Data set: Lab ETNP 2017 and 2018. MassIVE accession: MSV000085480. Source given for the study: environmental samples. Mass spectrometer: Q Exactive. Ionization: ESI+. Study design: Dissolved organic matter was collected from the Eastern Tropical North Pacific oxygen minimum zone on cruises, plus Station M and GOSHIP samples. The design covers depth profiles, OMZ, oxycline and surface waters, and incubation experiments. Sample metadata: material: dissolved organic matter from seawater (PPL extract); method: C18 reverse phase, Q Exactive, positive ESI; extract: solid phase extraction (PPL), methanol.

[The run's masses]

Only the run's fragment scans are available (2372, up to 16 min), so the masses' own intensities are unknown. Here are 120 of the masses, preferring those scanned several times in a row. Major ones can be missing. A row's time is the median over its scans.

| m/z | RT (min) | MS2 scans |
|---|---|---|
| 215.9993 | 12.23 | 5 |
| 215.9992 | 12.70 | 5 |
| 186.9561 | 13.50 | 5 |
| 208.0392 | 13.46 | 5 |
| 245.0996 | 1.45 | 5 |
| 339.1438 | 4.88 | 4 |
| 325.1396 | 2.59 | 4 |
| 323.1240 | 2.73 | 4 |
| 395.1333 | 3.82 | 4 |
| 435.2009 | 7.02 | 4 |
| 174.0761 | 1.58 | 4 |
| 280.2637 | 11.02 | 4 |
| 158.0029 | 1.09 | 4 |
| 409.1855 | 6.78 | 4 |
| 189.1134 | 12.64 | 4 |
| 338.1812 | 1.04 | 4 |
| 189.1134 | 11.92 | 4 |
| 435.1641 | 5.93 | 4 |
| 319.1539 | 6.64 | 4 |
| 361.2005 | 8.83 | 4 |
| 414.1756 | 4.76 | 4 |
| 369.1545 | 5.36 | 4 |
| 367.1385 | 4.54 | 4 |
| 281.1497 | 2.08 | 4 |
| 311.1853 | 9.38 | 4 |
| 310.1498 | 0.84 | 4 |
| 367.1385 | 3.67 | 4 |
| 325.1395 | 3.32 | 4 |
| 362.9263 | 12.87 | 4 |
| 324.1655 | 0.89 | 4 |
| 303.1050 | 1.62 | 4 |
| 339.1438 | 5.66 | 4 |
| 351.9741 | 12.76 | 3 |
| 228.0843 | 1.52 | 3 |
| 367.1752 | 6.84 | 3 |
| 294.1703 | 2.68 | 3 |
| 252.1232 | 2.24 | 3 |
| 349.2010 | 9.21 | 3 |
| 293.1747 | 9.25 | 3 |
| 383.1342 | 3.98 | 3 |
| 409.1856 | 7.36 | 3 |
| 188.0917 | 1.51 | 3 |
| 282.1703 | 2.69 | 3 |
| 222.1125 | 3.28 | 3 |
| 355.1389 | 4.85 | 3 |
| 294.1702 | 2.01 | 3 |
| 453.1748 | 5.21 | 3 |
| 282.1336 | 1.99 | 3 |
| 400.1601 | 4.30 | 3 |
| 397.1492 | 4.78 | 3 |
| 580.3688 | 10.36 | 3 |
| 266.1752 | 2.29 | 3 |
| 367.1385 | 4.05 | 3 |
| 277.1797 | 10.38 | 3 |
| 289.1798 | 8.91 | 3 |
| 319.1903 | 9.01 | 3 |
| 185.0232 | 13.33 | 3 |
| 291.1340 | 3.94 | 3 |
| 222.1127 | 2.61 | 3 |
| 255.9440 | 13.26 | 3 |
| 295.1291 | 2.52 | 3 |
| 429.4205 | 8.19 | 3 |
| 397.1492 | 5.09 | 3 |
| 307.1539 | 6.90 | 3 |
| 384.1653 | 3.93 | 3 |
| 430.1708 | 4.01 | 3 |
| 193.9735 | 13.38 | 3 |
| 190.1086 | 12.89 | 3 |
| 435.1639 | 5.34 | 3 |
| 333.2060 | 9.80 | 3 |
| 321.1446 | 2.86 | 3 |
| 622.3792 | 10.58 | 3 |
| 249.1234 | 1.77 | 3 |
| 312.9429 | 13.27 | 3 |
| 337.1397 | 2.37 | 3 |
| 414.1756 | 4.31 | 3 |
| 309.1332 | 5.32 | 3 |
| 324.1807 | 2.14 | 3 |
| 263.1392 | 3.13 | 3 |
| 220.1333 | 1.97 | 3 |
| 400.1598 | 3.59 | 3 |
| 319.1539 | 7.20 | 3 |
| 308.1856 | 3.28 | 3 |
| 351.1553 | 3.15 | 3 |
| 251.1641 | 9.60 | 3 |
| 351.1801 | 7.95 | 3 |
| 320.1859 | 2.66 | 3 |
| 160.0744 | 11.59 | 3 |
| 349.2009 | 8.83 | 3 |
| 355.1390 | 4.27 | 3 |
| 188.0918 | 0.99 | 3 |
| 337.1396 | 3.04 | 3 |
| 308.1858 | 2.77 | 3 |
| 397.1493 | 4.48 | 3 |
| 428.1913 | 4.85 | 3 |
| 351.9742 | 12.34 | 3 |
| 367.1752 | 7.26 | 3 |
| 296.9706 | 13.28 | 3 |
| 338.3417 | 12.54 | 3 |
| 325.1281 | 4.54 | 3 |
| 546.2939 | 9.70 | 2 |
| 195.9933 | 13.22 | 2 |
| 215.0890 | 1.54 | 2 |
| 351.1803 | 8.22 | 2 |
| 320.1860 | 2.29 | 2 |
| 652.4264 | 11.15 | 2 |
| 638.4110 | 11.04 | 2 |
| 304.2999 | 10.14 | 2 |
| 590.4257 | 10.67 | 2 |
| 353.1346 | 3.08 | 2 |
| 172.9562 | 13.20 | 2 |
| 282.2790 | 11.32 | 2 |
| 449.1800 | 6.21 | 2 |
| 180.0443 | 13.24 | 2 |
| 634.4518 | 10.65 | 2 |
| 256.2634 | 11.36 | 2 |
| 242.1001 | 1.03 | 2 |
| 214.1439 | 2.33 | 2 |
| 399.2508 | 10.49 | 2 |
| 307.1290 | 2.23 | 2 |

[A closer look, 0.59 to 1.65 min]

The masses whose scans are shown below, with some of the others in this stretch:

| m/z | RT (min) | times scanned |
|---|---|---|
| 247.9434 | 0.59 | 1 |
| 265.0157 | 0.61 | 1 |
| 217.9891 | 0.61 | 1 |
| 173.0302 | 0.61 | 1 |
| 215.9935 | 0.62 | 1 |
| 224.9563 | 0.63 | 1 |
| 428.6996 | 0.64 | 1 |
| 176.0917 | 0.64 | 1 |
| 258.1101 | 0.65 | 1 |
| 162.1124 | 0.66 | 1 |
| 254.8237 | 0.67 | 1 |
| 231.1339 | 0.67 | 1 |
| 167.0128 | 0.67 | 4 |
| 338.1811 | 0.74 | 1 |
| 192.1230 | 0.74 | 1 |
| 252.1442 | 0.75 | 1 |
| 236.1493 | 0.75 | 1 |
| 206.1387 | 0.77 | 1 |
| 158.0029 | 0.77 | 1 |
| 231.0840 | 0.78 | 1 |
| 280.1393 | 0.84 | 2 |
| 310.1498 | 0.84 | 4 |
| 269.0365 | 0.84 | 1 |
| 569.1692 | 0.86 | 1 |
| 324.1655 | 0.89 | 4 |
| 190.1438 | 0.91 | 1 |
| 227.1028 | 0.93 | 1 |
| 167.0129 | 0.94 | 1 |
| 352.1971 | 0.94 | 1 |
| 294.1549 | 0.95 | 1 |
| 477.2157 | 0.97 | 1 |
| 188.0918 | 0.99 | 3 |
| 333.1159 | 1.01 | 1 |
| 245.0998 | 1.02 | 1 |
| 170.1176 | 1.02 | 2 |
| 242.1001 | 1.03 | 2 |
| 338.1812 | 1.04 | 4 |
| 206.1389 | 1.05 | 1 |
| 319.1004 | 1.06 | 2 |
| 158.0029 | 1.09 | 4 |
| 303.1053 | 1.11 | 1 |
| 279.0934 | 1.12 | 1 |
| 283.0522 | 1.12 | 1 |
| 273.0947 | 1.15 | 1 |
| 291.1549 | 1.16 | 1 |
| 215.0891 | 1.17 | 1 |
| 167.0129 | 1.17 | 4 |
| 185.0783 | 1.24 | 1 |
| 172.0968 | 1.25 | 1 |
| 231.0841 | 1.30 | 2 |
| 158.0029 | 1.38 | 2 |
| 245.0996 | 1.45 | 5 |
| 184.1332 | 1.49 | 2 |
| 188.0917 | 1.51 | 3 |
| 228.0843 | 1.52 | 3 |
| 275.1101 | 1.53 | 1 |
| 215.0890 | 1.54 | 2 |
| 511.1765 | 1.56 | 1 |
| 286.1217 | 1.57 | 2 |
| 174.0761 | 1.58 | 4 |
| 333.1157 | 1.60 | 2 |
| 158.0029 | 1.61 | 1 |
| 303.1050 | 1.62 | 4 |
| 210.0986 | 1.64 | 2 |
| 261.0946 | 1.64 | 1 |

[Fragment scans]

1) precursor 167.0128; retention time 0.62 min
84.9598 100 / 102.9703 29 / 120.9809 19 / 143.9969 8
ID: Likely inorganic or metal-containing ion.

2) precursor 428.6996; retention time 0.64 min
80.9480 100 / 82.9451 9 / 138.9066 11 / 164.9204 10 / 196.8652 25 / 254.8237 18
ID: Likely inorganic or metal-containing ion.

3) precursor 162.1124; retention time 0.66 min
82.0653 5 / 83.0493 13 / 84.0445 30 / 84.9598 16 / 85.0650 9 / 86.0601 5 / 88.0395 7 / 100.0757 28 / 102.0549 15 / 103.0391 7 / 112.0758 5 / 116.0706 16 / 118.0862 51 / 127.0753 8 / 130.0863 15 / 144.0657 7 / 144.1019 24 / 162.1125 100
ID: The ion is C7H16NO3+.
Assigned peaks:
- 82.0653: C5H8N+
- 83.0493: C5H7O+
- 84.0445: C4H6NO+
- 85.0650: C5H9O+ (C2H7NO2 lost)
- 86.0601: C4H8NO+ (C3H8O2 lost)
- 88.0395: C3H6NO2+ (C4H10O lost)
- 100.0757: C5H10NO+ (C2H6O2 lost)
- 102.0549: C4H8NO2+ (C3H8O lost)
- 103.0391: C4H7O3+ (C3H9N lost)
- 112.0758: C6H10NO+
- 116.0706: C5H10NO2+ (C2H6O lost)
- 118.0862: C5H12NO2+ (C2H4O lost)
- 127.0753: C7H11O2+ (H2O + NH3 lost)
- 130.0863: C6H12NO2+ (CH4O lost)
- 144.1019: C7H14NO2+ (H2O lost)
- 162.1125: C7H16NO3+ precursor

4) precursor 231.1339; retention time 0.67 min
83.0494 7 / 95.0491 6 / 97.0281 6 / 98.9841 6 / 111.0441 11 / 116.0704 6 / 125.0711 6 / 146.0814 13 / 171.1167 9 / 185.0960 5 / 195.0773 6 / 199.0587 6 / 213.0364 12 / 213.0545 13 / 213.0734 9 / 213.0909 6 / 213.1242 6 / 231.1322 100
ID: The ion is C10H19N2O4+. This scan alone may not settle the call.

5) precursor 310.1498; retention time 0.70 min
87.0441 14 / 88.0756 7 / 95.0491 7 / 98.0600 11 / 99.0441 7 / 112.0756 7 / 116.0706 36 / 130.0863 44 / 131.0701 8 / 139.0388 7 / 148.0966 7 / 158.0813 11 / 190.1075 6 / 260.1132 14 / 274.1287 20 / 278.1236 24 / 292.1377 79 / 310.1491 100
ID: Ion C12H24NO8+, likely [M+H]+ of C12H23NO8; structure open.
Assigned peaks:
- 87.0441: C4H7O2+
- 88.0756: C4H10NO+
- 95.0491: C6H7O+
- 98.0600: C5H8NO+
- 99.0441: C5H7O2+
- 112.0756: C6H10NO+
- 116.0706: C5H10NO2+
- 130.0863: C6H12NO2+
- 131.0701: C6H11O3+
- 139.0388: C7H7O3+
- 148.0966: C6H14NO3+
- 158.0813: C7H12NO3+
- 190.1075: C8H16NO4+
- 260.1132: C11H18NO6+
- 274.1287: C12H20NO6+ (2 H2O lost)
- 278.1236: C11H20NO7+ (CH4O lost)
- 310.1491: C12H24NO8+ precursor

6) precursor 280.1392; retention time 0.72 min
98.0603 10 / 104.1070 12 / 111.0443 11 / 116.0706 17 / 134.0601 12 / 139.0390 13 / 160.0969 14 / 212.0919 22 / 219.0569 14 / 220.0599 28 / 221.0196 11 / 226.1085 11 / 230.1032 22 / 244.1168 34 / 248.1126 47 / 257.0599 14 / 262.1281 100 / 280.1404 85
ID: Ion C11H22NO7+, likely [M+H]+ of C11H21NO7; structure open.
Assigned peaks:
- 98.0603: C5H8NO+
- 104.1070: C5H14NO+
- 111.0443: C6H7O2+
- 116.0706: C5H10NO2+
- 134.0601: C8H8NO+
- 139.0390: C7H7O3+
- 160.0969: C7H14NO3+
- 212.0919: C10H14NO4+
- 226.1085: C11H16NO4+ (3 H2O lost)
- 230.1032: C10H16NO5+
- 248.1126: C10H18NO6+ (CH4O lost)
- 262.1281: C11H20NO6+ (H2O lost)
- 280.1404: C11H22NO7+ precursor

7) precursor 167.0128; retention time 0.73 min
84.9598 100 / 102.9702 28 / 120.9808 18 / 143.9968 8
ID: Likely inorganic or metal-containing ion.

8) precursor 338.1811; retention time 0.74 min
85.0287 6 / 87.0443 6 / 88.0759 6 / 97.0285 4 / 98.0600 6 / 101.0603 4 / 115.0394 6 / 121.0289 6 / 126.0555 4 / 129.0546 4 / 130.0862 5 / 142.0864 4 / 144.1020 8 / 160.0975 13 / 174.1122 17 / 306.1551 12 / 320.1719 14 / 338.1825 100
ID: Ion C14H28NO8+, likely [M+H]+ of C14H27NO8; structure open.
Assigned peaks:
- 85.0287: C4H5O2+
- 87.0443: C4H7O2+
- 88.0759: C4H10NO+
- 97.0285: C5H5O2+
- 98.0600: C5H8NO+
- 101.0603: C5H9O2+
- 115.0394: C5H7O3+
- 121.0289: C7H5O2+
- 126.0555: C6H8NO2+
- 129.0546: C6H9O3+
- 130.0862: C6H12NO2+
- 142.0864: C7H12NO2+
- 144.1020: C7H14NO2+
- 160.0975: C7H14NO3+
- 174.1122: C8H16NO3+
- 306.1551: C13H24NO7+ (CH4O lost)
- 338.1825: C14H28NO8+ precursor
Chance of each structure for C14H27NO8 [M+H]+:
- COC1OC(CN2CC(O)C(O)C(C)C2CO)C(O)C(O)C1O: 7%
- COC1OC(CCN2CC(O)C(O)C(O)C2C)C(O)C(O)C1O: 7%
- COC1OC(CCN2CC(O)C(O)C(CO)C2)C(O)C(O)C1O: 3%
- none of these: 83%

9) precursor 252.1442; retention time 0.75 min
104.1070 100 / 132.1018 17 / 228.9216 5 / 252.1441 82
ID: Tentative composition C10H22NO6+.
Assigned peaks:
- 104.1070: C5H14NO+
- 132.1018: C6H14NO2+
- 252.1441: C10H22NO6+ precursor

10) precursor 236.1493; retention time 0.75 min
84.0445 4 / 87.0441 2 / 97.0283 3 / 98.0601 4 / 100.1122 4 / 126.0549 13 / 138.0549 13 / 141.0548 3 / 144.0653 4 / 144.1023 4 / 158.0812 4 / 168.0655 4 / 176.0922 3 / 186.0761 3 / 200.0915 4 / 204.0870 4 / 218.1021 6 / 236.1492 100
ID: Ion C10H22NO5+, likely [M+H]+ of C10H21NO5; structure open. This scan alone may not settle the call.
Assigned peaks:
- 84.0445: C4H6NO+
- 87.0441: C4H7O2+
- 97.0283: C5H5O2+
- 98.0601: C5H8NO+
- 100.1122: C6H14N+
- 126.0549: C6H8NO2+
- 138.0549: C7H8NO2+
- 141.0548: C7H9O3+
- 144.1023: C7H14NO2+ (C3H8O3 lost)
- 158.0812: C7H12NO3+
- 176.0922: C7H14NO4+ (C3H8O lost)
- 236.1492: C10H22NO5+ precursor

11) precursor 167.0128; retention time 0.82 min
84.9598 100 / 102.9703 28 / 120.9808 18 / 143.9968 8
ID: Likely inorganic or metal-containing ion.

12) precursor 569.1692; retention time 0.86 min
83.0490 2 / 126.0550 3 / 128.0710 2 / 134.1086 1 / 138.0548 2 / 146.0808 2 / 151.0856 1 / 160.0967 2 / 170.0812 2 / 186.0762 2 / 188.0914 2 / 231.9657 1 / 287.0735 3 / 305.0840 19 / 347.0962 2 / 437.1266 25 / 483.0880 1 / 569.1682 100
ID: Neutral losses: C5H8O4 to 437.1266. Small ions: 170.0812 C8H12NO3+, 160.0967 C7H14NO3+, 146.0808 C6H12NO3+, 138.0548 C7H8NO2+, 128.0710 C6H10NO2+, 126.0550 C6H8NO2+, 83.0490 C5H7O+.

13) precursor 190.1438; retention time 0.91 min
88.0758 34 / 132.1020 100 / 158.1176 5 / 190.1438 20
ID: The ion is C9H20NO3+. Class: Organooxygen compounds.
Assigned peaks:
- 88.0758: C4H10NO+
- 132.1020: C6H14NO2+ (C3H6O lost)
- 158.1176: C8H16NO2+ (CH4O lost)
- 190.1438: C9H20NO3+ precursor

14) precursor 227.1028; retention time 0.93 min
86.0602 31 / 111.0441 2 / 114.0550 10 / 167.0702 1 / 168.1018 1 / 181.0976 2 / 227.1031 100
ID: The ion is C10H15N2O4+.
Assigned peaks:
- 86.0602: C4H8NO+
- 111.0441: C6H7O2+
- 114.0550: C5H8NO2+
- 167.0702: C9H11O3+ (CH4N2O lost)
- 168.1018: C9H14NO2+ (CHNO2 lost)
- 181.0976: C9H13N2O2+ (CH2O2 lost)
- 227.1031: C10H15N2O4+ precursor

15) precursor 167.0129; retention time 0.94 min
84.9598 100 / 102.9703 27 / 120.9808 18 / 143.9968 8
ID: Likely inorganic or metal-containing ion.

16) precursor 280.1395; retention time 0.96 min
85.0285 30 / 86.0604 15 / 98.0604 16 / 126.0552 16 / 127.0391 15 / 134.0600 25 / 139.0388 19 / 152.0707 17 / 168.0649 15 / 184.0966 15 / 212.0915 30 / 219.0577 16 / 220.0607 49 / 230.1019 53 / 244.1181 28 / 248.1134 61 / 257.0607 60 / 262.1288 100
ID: Ion C11H22NO7+, likely [M+H]+ of C11H21NO7; structure open.
Assigned peaks:
- 85.0285: C4H5O2+
- 86.0604: C4H8NO+
- 98.0604: C5H8NO+
- 126.0552: C6H8NO2+
- 127.0391: C6H7O3+
- 134.0600: C8H8NO+
- 139.0388: C7H7O3+
- 152.0707: C8H10NO2+
- 168.0649: C8H10NO3+
- 184.0966: C9H14NO3+
- 212.0915: C10H14NO4+
- 230.1019: C10H16NO5+
- 244.1181: C11H18NO5+ (2 H2O lost)
- 248.1134: C10H18NO6+ (CH4O lost)
- 262.1288: C11H20NO6+ (H2O lost)

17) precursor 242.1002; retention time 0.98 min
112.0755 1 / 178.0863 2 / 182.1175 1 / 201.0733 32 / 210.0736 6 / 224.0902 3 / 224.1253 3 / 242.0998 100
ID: Tentative composition C9H17NNaO5+. This scan alone may not settle the call.
Assigned peaks:
- 112.0755: C6H10NO+
- 201.0733: C7H14NaO5+ (C2H3N lost)
- 210.0736: C8H13NNaO4+ (CH4O lost)
- 224.0902: C9H15NNaO4+ (H2O lost)
- 242.0998: C9H17NNaO5+ precursor

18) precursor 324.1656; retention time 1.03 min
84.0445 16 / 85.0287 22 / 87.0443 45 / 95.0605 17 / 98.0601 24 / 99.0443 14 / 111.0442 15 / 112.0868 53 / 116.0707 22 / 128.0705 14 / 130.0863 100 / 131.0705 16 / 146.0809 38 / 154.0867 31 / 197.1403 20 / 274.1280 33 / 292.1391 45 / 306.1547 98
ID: Ion C13H26NO8+, likely [M+H]+ of C13H25NO8; structure open.
Assigned peaks:
- 84.0445: C4H6NO+
- 85.0287: C4H5O2+
- 87.0443: C4H7O2+
- 98.0601: C5H8NO+
- 99.0443: C5H7O2+
- 111.0442: C6H7O2+
- 116.0707: C5H10NO2+
- 128.0705: C6H10NO2+
- 130.0863: C6H12NO2+
- 131.0705: C6H11O3+
- 146.0809: C6H12NO3+
- 154.0867: C8H12NO2+
- 274.1280: C12H20NO6+
- 292.1391: C12H22NO7+ (CH4O lost)
- 306.1547: C13H24NO7+ (H2O lost)

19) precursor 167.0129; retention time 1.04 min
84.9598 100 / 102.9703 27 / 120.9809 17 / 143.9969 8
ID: Likely inorganic or metal-containing ion.

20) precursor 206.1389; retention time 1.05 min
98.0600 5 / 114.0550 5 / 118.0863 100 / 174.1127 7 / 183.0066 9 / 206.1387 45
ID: Ion C9H20NO4+, likely [M+H]+ of C9H19NO4; structure open.
Assigned peaks:
- 98.0600: C5H8NO+
- 118.0863: C5H12NO2+ (C4H8O2 lost)
- 174.1127: C8H16NO3+ (CH4O lost)
- 206.1387: C9H20NO4+ precursor

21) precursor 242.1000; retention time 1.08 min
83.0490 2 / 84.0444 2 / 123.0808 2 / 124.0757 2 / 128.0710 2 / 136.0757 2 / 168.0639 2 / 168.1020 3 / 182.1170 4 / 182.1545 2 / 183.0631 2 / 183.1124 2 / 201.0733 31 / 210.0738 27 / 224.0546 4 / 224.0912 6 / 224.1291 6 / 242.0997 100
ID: Ion C9H17NNaO5+, likely [M+Na]+ of C9H17NO5; structure open. Class: Organooxygen compounds. This ion alone may not settle the call.
Assigned peaks:
- 83.0490: C5H7O+
- 84.0444: C4H6NO+
- 123.0808: C8H11O+
- 124.0757: C7H10NO+
- 128.0710: C6H10NO2+
- 136.0757: C8H10NO+
- 168.0639: C6H11NNaO3+ (C3H6O2 lost)
- 168.1020: C9H14NO2+
- 183.0631: C7H12NaO4+ (C2H5NO lost)
- 201.0733: C7H14NaO5+ (C2H3N lost)
- 210.0738: C8H13NNaO4+ (CH4O lost)
- 242.0997: C9H17NNaO5+ precursor

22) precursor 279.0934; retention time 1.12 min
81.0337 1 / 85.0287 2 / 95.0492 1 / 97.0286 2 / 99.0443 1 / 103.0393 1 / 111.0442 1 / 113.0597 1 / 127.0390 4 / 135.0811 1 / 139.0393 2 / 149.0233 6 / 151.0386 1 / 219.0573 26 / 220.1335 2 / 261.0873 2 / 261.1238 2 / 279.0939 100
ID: Tentative composition C18H16OP+. This scan alone may not settle the call.

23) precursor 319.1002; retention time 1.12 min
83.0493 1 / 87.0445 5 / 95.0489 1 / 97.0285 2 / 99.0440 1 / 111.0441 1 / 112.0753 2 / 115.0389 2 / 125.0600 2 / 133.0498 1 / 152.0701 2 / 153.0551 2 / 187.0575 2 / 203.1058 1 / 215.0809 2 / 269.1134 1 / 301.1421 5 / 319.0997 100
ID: Ion C11H20NaO9+, likely [M+Na]+ of C11H20O9; structure open. This scan alone may not settle the call.
Assigned peaks:
- 83.0493: C5H7O+
- 87.0445: C4H7O2+
- 95.0489: C6H7O+
- 97.0285: C5H5O2+
- 99.0440: C5H7O2+
- 111.0441: C6H7O2+
- 115.0389: C5H7O3+
- 125.0600: C7H9O2+
- 133.0498: C5H9O4+
- 153.0551: C8H9O3+
- 187.0575: C6H12NaO5+
- 319.0997: C11H20NaO9+ precursor

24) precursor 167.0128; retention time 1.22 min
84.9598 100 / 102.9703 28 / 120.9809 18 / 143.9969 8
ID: Likely inorganic or metal-containing ion.

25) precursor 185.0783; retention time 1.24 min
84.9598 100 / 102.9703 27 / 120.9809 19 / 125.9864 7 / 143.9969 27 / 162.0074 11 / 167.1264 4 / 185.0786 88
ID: Tentative composition C7H14NaO4+. This spectrum alone may not be enough to confirm it. Some main peaks are unassigned, so the spectrum may be mixed.

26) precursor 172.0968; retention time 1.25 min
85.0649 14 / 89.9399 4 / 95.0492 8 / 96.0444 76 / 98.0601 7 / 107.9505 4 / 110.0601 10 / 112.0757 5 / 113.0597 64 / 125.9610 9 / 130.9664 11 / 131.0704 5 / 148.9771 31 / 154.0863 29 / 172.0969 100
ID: The ion is C8H14NO3+.
Assigned peaks:
- 85.0649: C5H9O+ (C3H5NO2 lost)
- 95.0492: C6H7O+ (C2H7NO2 lost)
- 96.0444: C5H6NO+ (C3H8O2 lost)
- 98.0601: C5H8NO+ (C3H6O2 lost)
- 110.0601: C6H8NO+ (C2H6O2 lost)
- 112.0757: C6H10NO+ (C2H4O2 lost)
- 113.0597: C6H9O2+ (C2H5NO lost)
- 131.0704: C6H11O3+ (C2H3N lost)
- 154.0863: C8H12NO2+ (H2O lost)
- 172.0969: C8H14NO3+ precursor

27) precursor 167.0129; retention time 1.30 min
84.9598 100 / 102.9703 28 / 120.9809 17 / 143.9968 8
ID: Likely inorganic or metal-containing ion.

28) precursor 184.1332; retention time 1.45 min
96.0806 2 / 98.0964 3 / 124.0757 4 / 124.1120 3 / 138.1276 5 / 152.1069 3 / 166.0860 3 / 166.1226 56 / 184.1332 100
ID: Ion C10H18NO2+, likely [M+H]+ of C10H17NO2; structure open.
Assigned peaks:
- 96.0806: C6H10N+ (C4H8O2 lost)
- 98.0964: C6H12N+ (C4H6O2 lost)
- 124.0757: C7H10NO+ (C3H8O lost)
- 124.1120: C8H14N+ (C2H4O2 lost)
- 138.1276: C9H16N+ (CH2O2 lost)
- 152.1069: C9H14NO+ (CH4O lost)
- 166.1226: C10H16NO+ (H2O lost)
- 184.1332: C10H18NO2+ precursor

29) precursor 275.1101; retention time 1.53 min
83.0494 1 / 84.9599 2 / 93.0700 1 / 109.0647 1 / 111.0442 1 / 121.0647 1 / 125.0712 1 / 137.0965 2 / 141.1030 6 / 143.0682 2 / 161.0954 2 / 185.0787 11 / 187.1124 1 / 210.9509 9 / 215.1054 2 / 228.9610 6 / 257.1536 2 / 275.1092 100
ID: Neutral losses: C5H8O4 to 143.0682. Small ions: 137.0965 C9H13O+, 125.0712 C6H9N2O+, 121.0647 C8H9O+, 111.0442 C6H7O2+, 109.0647 C7H9O+, 93.0700 C7H9+, 83.0494 C5H7O+.

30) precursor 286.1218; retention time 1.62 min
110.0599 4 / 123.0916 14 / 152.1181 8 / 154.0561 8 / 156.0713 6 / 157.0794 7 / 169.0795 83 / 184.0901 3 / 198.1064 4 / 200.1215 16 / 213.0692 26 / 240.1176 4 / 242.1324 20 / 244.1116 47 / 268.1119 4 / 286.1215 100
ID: Ion C12H20N3O3S+, likely [M+H]+ of C12H19N3O3S; structure open.
Assigned peaks:
- 110.0599: C6H8NO+
- 123.0916: C7H11N2+
- 152.1181: C8H14N3+
- 157.0794: C7H13N2S+
- 169.0795: C8H13N2S+
- 184.0901: C8H14N3S+
- 198.1064: C9H16N3S+ (C3H4O3 lost)
- 200.1215: C9H18N3S+ (C3H2O3 lost)
- 213.0692: C9H13N2O2S+ (C3H7NO lost)
- 240.1176: C11H18N3OS+ (CH2O2 lost)
- 242.1324: C11H20N3OS+ (CO2 lost)
- 244.1116: C10H18N3O2S+ (C2H2O lost)
- 268.1119: C12H18N3O2S+ (H2O lost)
- 286.1215: C12H20N3O3S+ precursor
Chance of each structure for C12H19N3O3S [M+H]+:
- CSc1c(CC(C(=O)[O-])N(C)C(C)=O)[n+](C)cn1C (in silico): 20%
- none of these: 80%

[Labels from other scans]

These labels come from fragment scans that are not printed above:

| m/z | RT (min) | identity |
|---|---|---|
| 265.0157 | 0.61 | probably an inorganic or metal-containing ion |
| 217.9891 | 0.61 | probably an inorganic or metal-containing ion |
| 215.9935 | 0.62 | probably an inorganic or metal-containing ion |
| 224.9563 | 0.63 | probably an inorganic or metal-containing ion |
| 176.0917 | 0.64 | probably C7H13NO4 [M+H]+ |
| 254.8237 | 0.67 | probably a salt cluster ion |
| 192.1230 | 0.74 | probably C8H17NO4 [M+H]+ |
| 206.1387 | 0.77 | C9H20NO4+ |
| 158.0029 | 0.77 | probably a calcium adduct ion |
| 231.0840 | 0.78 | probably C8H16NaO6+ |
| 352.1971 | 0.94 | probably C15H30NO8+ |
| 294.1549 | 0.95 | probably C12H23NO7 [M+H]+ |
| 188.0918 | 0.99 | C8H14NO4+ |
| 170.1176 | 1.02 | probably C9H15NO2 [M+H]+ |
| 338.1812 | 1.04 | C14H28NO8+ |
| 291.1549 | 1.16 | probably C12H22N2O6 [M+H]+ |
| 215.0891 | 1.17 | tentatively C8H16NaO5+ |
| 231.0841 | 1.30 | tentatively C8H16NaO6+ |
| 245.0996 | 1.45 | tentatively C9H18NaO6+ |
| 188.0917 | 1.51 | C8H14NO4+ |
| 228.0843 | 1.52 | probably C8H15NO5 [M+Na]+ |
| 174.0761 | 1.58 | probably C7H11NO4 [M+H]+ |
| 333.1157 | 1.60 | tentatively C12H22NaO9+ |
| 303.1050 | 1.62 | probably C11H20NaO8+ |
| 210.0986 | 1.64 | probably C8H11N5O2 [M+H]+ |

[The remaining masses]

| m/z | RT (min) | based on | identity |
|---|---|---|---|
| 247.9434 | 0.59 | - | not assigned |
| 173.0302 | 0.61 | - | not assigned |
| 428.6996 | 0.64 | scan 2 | probably an inorganic or metal-containing ion |
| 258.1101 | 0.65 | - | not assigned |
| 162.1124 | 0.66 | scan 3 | C7H16NO3+ |
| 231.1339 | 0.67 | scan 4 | probably C10H19N2O4+ |
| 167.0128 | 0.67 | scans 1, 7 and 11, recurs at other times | probably an inorganic or metal-containing ion (perhaps background, or a peak's tail) |
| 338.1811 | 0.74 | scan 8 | probably C14H27NO8 [M+H]+ |
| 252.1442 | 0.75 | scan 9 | tentatively C10H22NO6+ |
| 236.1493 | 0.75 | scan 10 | probably C10H21NO5 [M+H]+ |
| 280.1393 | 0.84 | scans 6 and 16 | probably C11H21NO7 [M+H]+ |
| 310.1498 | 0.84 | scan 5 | probably C12H23NO8 [M+H]+ |
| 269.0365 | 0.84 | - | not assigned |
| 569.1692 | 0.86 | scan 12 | not assigned |
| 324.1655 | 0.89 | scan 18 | probably C13H25NO8 [M+H]+ |
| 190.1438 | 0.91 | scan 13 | C9H20NO3+ |
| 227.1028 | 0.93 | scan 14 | C10H15N2O4+ |
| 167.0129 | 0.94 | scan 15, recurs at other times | probably an inorganic or metal-containing ion (perhaps background, or a peak's tail) |
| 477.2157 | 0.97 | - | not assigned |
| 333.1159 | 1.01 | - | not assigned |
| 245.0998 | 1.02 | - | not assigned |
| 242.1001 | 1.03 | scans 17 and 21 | probably C9H17NO5 [M+Na]+ |
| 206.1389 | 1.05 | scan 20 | probably C9H19NO4 [M+H]+ |
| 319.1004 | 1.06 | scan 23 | probably C11H20O9 [M+Na]+ |
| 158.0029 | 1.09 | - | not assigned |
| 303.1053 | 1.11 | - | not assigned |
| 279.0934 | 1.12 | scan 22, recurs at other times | tentatively C18H16OP+ (perhaps background, or a peak's tail) |
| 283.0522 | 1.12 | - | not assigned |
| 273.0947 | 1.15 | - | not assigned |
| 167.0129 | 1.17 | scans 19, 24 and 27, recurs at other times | probably an inorganic or metal-containing ion (perhaps background, or a peak's tail) |
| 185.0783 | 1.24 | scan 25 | tentatively C7H14NaO4+ (the spectrum may be mixed) |
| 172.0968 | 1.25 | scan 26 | C8H14NO3+ |
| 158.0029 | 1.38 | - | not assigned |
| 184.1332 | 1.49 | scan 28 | probably C10H17NO2 [M+H]+ |
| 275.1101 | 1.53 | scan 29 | not assigned |
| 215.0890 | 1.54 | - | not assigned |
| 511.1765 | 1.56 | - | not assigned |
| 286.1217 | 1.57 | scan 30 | probably C12H19N3O3S [M+H]+ |
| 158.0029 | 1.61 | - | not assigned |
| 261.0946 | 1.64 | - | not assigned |